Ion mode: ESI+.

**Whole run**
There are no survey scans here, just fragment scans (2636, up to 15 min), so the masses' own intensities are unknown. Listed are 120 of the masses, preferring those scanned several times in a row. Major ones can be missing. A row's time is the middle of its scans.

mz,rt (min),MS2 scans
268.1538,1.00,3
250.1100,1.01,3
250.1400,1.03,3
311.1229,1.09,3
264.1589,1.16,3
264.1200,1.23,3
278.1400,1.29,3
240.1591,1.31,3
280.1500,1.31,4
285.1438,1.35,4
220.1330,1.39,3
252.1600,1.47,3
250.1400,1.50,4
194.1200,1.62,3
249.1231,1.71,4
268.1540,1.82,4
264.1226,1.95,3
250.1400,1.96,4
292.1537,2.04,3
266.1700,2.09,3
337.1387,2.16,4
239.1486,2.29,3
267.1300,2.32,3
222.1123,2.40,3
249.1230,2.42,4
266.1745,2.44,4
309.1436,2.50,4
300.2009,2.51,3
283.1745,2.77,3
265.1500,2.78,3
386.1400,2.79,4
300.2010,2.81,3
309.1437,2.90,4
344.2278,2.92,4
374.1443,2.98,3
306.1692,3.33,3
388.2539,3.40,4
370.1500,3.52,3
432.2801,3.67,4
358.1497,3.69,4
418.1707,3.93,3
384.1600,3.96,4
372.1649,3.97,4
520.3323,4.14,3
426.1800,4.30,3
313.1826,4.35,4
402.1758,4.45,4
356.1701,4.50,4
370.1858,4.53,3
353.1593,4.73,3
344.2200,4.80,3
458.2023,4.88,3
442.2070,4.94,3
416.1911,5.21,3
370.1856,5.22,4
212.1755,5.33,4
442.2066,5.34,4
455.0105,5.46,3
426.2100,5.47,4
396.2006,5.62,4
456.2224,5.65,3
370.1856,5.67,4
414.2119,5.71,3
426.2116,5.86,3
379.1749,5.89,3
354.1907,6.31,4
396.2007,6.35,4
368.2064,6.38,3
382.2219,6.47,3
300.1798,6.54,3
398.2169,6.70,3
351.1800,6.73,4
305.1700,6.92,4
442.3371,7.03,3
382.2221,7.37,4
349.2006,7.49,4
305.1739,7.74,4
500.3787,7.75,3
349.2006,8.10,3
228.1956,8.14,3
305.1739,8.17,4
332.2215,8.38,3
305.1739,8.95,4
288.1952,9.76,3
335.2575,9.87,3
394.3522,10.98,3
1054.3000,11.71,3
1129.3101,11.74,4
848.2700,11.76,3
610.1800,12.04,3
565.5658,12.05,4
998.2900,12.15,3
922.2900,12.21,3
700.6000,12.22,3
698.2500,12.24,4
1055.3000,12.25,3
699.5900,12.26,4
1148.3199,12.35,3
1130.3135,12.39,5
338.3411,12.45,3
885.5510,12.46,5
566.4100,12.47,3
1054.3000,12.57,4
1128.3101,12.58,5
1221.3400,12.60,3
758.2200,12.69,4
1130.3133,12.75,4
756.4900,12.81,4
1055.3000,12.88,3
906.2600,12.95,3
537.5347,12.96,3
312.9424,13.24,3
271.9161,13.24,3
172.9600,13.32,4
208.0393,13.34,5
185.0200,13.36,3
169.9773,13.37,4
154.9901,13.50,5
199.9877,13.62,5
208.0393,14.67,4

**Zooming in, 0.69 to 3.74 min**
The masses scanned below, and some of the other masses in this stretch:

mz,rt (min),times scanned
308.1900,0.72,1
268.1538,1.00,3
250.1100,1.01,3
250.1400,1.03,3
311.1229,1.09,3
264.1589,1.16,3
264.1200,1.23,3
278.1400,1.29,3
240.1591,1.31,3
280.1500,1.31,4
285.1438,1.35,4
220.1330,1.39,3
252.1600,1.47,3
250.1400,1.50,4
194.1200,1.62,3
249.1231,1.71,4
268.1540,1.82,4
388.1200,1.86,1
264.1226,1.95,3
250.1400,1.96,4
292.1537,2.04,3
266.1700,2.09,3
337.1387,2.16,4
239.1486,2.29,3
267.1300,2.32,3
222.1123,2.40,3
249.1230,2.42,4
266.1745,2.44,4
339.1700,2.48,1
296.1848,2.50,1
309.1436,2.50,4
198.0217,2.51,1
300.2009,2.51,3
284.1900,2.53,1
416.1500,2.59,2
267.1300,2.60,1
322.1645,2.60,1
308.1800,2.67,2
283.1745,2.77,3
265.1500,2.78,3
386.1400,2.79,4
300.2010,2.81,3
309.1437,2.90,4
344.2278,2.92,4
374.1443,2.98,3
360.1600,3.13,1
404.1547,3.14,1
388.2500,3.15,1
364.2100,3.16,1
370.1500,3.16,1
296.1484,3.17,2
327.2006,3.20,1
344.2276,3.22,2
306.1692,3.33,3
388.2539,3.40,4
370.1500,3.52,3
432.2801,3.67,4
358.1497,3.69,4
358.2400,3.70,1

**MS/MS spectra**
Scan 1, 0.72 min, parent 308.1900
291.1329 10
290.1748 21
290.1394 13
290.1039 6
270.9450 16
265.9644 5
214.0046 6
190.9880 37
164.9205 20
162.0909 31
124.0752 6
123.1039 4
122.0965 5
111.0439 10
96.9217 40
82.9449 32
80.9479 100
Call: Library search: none. Formula: undetermined.

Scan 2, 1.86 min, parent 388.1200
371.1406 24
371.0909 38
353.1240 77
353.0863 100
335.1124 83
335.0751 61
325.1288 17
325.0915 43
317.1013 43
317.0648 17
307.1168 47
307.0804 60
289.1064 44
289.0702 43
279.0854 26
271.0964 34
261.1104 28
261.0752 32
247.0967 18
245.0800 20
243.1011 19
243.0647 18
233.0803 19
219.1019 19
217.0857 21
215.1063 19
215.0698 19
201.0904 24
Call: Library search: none. Formula: undetermined.

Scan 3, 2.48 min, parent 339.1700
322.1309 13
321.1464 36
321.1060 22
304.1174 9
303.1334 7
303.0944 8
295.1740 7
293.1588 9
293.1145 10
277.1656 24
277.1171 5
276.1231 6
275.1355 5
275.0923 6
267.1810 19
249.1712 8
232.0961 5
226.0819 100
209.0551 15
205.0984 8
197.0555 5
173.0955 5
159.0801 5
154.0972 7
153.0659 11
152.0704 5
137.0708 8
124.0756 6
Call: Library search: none. Formula: undetermined. Small ions: 154.0972 C7H12N3O+, 153.0659 C7H9N2O2+, 152.0704 C8H10NO2+, 137.0708 C7H9N2O+, 124.0756 C7H10NO+.

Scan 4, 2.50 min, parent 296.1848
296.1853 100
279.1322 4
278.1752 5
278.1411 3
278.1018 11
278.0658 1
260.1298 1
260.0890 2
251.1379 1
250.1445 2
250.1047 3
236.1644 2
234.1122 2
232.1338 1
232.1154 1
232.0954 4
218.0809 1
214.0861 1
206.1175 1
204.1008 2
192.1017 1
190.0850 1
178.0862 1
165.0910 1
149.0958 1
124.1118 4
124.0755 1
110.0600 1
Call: Ion formula probably C16H26NO4+.

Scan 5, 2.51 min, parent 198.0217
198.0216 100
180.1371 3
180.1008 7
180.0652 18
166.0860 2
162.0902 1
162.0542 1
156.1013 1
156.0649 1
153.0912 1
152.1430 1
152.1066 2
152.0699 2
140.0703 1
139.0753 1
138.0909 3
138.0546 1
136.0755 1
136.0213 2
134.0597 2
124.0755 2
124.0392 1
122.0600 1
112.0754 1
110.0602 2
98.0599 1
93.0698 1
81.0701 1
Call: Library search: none. Formula: undetermined. Small ions: 138.0546 C7H8NO2+, 124.0392 C6H6NO2+, 122.0600 C7H8NO+, 110.0602 C6H8NO+.

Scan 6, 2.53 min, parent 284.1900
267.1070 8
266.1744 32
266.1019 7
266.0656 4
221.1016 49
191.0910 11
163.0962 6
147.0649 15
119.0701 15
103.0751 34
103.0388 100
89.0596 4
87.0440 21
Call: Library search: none. Formula: undetermined.

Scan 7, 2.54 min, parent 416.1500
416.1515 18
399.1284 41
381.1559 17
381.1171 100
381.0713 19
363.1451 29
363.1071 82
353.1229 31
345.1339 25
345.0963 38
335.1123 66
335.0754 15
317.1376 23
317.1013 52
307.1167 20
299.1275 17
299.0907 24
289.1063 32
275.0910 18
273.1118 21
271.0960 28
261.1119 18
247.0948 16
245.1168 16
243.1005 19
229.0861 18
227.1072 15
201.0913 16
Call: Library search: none. Formula: undetermined.

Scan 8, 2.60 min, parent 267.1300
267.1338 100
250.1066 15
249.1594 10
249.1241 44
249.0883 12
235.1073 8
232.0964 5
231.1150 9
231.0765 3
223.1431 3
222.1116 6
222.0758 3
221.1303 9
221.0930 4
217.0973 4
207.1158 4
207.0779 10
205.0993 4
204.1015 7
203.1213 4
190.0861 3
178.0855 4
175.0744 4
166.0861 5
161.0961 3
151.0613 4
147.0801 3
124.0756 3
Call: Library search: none. Formula: undetermined. Small ions: 124.0756 C7H10NO+.

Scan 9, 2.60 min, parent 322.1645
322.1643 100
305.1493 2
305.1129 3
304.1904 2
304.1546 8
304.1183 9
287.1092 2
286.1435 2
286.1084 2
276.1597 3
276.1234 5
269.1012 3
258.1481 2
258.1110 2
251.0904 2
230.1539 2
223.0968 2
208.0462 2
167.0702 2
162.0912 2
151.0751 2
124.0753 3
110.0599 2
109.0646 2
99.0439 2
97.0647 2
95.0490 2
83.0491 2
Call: Ion formula C17H24NO5+; adduct and structure open. (p = 0.92).
Annotated peaks:
  83.0491 = C5H7O+
  95.0490 = C6H7O+
  97.0647 = C6H9O+
  99.0439 = C5H7O2+
  109.0646 = C7H9O+
  110.0599 = C6H8NO+
  124.0753 = C7H10NO+ loss of C10H14O4
  151.0751 = C9H11O2+ loss of C8H13NO3
  162.0912 = C10H12NO+ loss of C7H12O4
  167.0702 = C9H11O3+ loss of C8H13NO2
  223.0968 = C12H15O4+ loss of C5H9NO
  230.1539 = C15H20NO+ loss of C2H4O4
  251.0904 = C13H15O5+ loss of C4H9N
  258.1110 = C15H16NO3+
  258.1481 = C16H20NO2+ loss of CH2O2 + H2O
  276.1234 = C15H18NO4+ loss of C2H6O
  276.1597 = C16H22NO3+ loss of CH2O2
  286.1435 = C17H20NO3+ loss of 2 H2O
  304.1546 = C17H22NO4+ loss of H2O
  322.1643 = C17H24NO5+ (precursor)

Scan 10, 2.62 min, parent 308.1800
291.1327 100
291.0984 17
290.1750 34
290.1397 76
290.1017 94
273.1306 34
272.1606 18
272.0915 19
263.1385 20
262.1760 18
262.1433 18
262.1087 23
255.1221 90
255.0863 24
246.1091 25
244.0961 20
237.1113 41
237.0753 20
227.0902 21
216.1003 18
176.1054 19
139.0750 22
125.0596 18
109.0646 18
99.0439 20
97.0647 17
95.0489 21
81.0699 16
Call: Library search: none. Formula: undetermined. Small ions: 109.0646 C7H9O+, 99.0439 C5H7O2+, 97.0647 C6H9O+, 95.0489 C6H7O+, 81.0699 C6H9+.

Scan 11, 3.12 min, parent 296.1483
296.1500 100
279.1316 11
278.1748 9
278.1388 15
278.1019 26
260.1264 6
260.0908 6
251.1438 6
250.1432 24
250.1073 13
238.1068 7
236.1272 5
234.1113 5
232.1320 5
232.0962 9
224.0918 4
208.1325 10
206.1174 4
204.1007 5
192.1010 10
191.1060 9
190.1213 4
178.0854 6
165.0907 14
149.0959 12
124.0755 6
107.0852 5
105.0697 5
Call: Ion C15H22NO5+, likely [M+H]+ of C15H21NO5; structure open. (p = 0.90).
Annotated peaks:
  105.0697 = C8H9+ loss of C7H13NO5
  107.0852 = C8H11+ loss of C7H11NO5
  124.0755 = C7H10NO+ loss of C8H12O4
  149.0959 = C10H13O+ loss of C5H9NO4
  165.0907 = C10H13O2+ loss of C5H9NO3
  178.0854 = C10H12NO2+ loss of C5H10O3
  191.1060 = C12H15O2+ loss of C3H7NO3
  192.1010 = C11H14NO2+ loss of C4H8O3
  204.1007 = C12H14NO2+ loss of C3H8O3
  206.1174 = C12H16NO2+ loss of C3H6O3
  208.1325 = C12H18NO2+ loss of C3H4O3
  224.0918 = C11H14NO4+ loss of C4H8O
  232.0962 = C13H14NO3+
  232.1320 = C14H18NO2+ loss of CH2O2 + H2O
  234.1113 = C13H16NO3+ loss of C2H6O2
  236.1272 = C13H18NO3+ loss of C2H4O2
  238.1068 = C12H16NO4+ loss of C3H6O
  250.1073 = C13H16NO4+ loss of C2H6O
  250.1432 = C14H20NO3+ loss of CH2O2
  278.1388 = C15H20NO4+ loss of H2O
  296.1500 = C15H22NO5+ (precursor)

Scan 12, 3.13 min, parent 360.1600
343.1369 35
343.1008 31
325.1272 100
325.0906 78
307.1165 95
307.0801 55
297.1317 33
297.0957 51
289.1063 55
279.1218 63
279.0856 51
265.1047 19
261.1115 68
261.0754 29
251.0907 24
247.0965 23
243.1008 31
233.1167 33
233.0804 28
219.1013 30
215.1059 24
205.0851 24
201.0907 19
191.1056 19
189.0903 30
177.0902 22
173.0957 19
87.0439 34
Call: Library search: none. Formula: undetermined. Small ions: 87.0439 C4H7O2+.

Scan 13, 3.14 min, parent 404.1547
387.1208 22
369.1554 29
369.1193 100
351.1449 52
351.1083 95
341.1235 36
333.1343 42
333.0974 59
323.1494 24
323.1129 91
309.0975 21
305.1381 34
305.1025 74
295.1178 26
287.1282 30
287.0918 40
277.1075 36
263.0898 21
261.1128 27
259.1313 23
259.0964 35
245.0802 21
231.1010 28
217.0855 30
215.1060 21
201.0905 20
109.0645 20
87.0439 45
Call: Ion C17H26NO10+, likely [M+NH4]+ of C17H22O10; structure open. (p = 0.91).
Annotated peaks:
  87.0439 = C4H7O2+
  109.0645 = C7H9O+
  201.0905 = C13H13O2+
  215.1060 = C14H15O2+
  217.0855 = C13H13O3+
  231.1010 = C14H15O3+
  245.0802 = C14H13O4+
  259.0964 = C15H15O4+
  277.1075 = C15H17O5+
  287.0918 = C16H15O5+
  295.1178 = C15H19O6+ loss of C2H7NO4
  323.1129 = C16H19O7+
  341.1235 = C16H21O8+ loss of CH5NO2

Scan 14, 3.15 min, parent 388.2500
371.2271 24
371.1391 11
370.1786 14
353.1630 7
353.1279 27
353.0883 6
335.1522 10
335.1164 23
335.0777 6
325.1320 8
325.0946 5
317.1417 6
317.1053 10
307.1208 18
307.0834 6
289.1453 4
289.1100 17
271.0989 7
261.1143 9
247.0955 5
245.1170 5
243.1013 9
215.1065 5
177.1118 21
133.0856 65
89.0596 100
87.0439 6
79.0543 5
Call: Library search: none. Ranked ion formulas (unconfirmed): C20H38NO4S+, score 0.14. Small ions: 89.0596 C4H9O2+, 87.0439 C4H7O2+, 79.0543 C6H7+.

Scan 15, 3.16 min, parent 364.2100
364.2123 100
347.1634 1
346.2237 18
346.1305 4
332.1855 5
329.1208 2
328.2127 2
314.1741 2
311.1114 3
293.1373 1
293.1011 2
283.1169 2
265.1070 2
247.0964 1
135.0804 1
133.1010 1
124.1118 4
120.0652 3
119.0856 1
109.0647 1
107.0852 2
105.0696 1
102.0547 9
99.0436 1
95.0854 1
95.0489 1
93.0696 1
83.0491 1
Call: Ion formula probably C20H30NO5+.

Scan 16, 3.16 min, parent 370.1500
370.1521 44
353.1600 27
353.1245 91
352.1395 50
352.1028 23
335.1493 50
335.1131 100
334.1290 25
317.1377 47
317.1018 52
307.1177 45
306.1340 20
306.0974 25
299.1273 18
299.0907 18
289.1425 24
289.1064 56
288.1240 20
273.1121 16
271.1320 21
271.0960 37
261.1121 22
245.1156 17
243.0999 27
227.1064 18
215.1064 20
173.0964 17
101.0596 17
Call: Ion formula C17H24NO8+; adduct and structure open. (p = 1.00).
Annotated peaks:
  101.0596 = C5H9O2+
  173.0964 = C12H13O+ loss of C5H11NO7
  215.1064 = C14H15O2+ loss of C3H9NO6
  227.1064 = C15H15O2+
  261.1121 = C15H17O4+ loss of C2H7NO4
  271.0960 = C16H15O4+
  273.1121 = C16H17O4+
  289.1064 = C16H17O5+
  299.0907 = C17H15O5+
  306.0974 = C15H16NO6+
  307.1177 = C16H19O6+ loss of CH5NO2
  317.1018 = C17H17O6+ loss of 2 H2O + NH3
  352.1395 = C17H22NO7+ loss of H2O
  370.1521 = C17H24NO8+ (precursor)

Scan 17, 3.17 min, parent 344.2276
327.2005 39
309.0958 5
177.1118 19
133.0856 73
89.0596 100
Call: C14H30O8, seen as [M+NH4]+; assigned to heptaethylene glycol, OCCOCCOCCOCCOCCOCCOCCO. (p = 0.95). Class: Organooxygen compounds.
Structure candidates for C14H30O8 [M+NH4]+, most likely first:
  heptaethylene glycol, OCCOCCOCCOCCOCCOCCOCCO: 0.95
  not listed: 0.05
Annotated peaks:
  89.0596 = C4H9O2+
  177.1118 = C8H17O4+
  327.2005 = C14H31O8+ loss of NH3

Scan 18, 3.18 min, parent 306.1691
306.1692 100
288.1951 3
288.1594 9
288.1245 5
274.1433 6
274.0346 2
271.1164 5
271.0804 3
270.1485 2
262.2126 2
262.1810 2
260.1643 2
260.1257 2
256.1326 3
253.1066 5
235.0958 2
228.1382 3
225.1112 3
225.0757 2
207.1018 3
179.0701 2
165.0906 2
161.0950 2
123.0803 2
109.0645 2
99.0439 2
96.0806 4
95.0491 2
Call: Ion C17H24NO4+, likely [M+H]+ of C17H23NO4; structure open. (p = 0.85).
Annotated peaks:
  95.0491 = C6H7O+
  96.0806 = C6H10N+
  99.0439 = C5H7O2+
  109.0645 = C7H9O+ loss of C10H15NO3
  123.0803 = C8H11O+ loss of C9H13NO3
  161.0950 = C11H13O+ loss of C6H11NO3
  165.0906 = C10H13O2+ loss of C7H11NO2
  179.0701 = C10H11O3+ loss of C7H13NO
  207.1018 = C12H15O3+ loss of C5H9NO
  225.1112 = C12H17O4+ loss of C5H7N
  228.1382 = C15H18NO+ loss of C2H6O3
  235.0958 = C13H15O4+ loss of C4H9N
  256.1326 = C16H18NO2+
  260.1643 = C16H22NO2+ loss of CH2O2
  270.1485 = C17H20NO2+ loss of 2 H2O
  274.1433 = C16H20NO3+ loss of CH4O
  288.1594 = C17H22NO3+ loss of H2O
  306.1692 = C17H24NO4+ (precursor)

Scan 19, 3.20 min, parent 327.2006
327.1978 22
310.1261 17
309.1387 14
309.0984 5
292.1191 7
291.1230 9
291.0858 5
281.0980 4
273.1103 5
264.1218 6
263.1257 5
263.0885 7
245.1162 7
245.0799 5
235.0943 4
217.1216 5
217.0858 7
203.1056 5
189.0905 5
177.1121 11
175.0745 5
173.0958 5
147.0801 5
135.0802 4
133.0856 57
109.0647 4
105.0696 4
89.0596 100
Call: Appears at about the same time as scan 17, and together they fit one molecule, C14H30O8, as [M+NH4]+ there and [M+H]+ here. Tentatively heptaethylene glycol, OCCOCCOCCOCCOCCOCCOCCO or a related isomer (C14H30O8, [M+H]+). (p = 0.69).
Structure candidates for C14H30O8 [M+H]+, most likely first:
  heptaethylene glycol, OCCOCCOCCOCCOCCOCCOCCO: 0.14
  not listed: 0.86
Annotated peaks:
  89.0596 = C4H9O2+
  105.0696 = C8H9+
  109.0647 = C7H9O+
  135.0802 = C9H11O+
  147.0801 = C10H11O+
  173.0958 = C12H13O+
  175.0745 = C11H11O2+
  177.1121 = C8H17O4+ loss of C6H14O4
  327.1978 = C14H31O8+ (precursor)

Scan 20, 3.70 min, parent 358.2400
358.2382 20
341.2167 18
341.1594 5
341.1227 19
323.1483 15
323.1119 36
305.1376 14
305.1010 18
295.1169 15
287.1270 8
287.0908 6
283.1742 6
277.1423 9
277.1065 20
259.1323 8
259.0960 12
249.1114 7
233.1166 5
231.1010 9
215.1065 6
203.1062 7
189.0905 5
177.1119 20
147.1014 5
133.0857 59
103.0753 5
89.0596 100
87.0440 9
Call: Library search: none. Formula: undetermined. Small ions: 89.0596 C4H9O2+, 87.0440 C4H7O2+.

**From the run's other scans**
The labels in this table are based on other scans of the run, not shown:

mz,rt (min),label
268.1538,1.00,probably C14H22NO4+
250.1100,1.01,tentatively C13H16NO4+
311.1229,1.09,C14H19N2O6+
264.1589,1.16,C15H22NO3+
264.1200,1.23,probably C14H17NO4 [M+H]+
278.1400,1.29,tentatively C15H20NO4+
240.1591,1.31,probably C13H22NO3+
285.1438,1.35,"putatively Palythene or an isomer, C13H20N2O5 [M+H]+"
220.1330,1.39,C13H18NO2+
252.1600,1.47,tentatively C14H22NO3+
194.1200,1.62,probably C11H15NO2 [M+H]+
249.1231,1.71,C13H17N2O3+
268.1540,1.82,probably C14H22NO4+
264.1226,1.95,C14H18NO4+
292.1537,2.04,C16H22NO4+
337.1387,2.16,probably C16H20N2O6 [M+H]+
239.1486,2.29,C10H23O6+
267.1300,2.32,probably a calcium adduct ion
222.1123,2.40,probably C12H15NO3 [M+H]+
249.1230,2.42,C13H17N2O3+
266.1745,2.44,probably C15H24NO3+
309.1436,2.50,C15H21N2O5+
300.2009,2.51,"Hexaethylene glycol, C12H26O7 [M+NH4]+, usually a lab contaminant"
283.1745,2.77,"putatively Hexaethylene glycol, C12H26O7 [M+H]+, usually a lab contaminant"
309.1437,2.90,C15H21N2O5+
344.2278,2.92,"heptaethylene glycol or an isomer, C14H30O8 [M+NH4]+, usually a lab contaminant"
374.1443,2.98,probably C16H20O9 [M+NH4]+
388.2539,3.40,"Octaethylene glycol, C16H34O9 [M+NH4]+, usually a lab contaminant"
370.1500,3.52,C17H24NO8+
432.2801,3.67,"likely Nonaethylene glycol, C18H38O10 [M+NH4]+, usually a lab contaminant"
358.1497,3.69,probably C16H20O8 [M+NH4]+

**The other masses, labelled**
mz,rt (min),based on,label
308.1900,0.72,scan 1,no label
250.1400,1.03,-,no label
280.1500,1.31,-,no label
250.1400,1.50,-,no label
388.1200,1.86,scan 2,no label
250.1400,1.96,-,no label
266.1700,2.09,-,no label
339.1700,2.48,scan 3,no label
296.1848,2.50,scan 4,tentatively C16H26NO4+
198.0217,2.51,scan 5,no label
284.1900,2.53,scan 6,no label
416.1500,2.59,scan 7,no label
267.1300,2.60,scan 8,no label
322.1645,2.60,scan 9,C17H24NO5+
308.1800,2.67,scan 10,no label
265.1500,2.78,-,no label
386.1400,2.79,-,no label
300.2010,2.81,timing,"probably [M+NH4]+ of the molecule that gives 283.1745 (putatively Hexaethylene glycol), usually a lab contaminant"
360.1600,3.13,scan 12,no label
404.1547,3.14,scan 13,probably C17H22O10 [M+NH4]+
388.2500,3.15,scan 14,no label
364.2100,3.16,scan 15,tentatively C20H30NO5+
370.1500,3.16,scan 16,C17H24NO8+
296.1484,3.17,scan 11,probably C15H21NO5 [M+H]+
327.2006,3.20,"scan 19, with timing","probably [M+H]+ of the molecule that gives 344.2276 (heptaethylene glycol), usually a lab contaminant"
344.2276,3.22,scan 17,"heptaethylene glycol, C14H30O8 [M+NH4]+, usually a lab contaminant"
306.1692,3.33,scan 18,probably C17H23NO4 [M+H]+
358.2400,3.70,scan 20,no label

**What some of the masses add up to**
- At 2.77 min, 2 masses probably come from one molecule, putatively Hexaethylene glycol (C12H26O7), usually a lab contaminant: 283.1745 [M+H]+ and 300.2010 [M+NH4]+.
- At 3.22 min, 2 masses probably come from one molecule, heptaethylene glycol (C14H30O8), usually a lab contaminant: 344.2276 [M+NH4]+ and 327.2006 [M+H]+.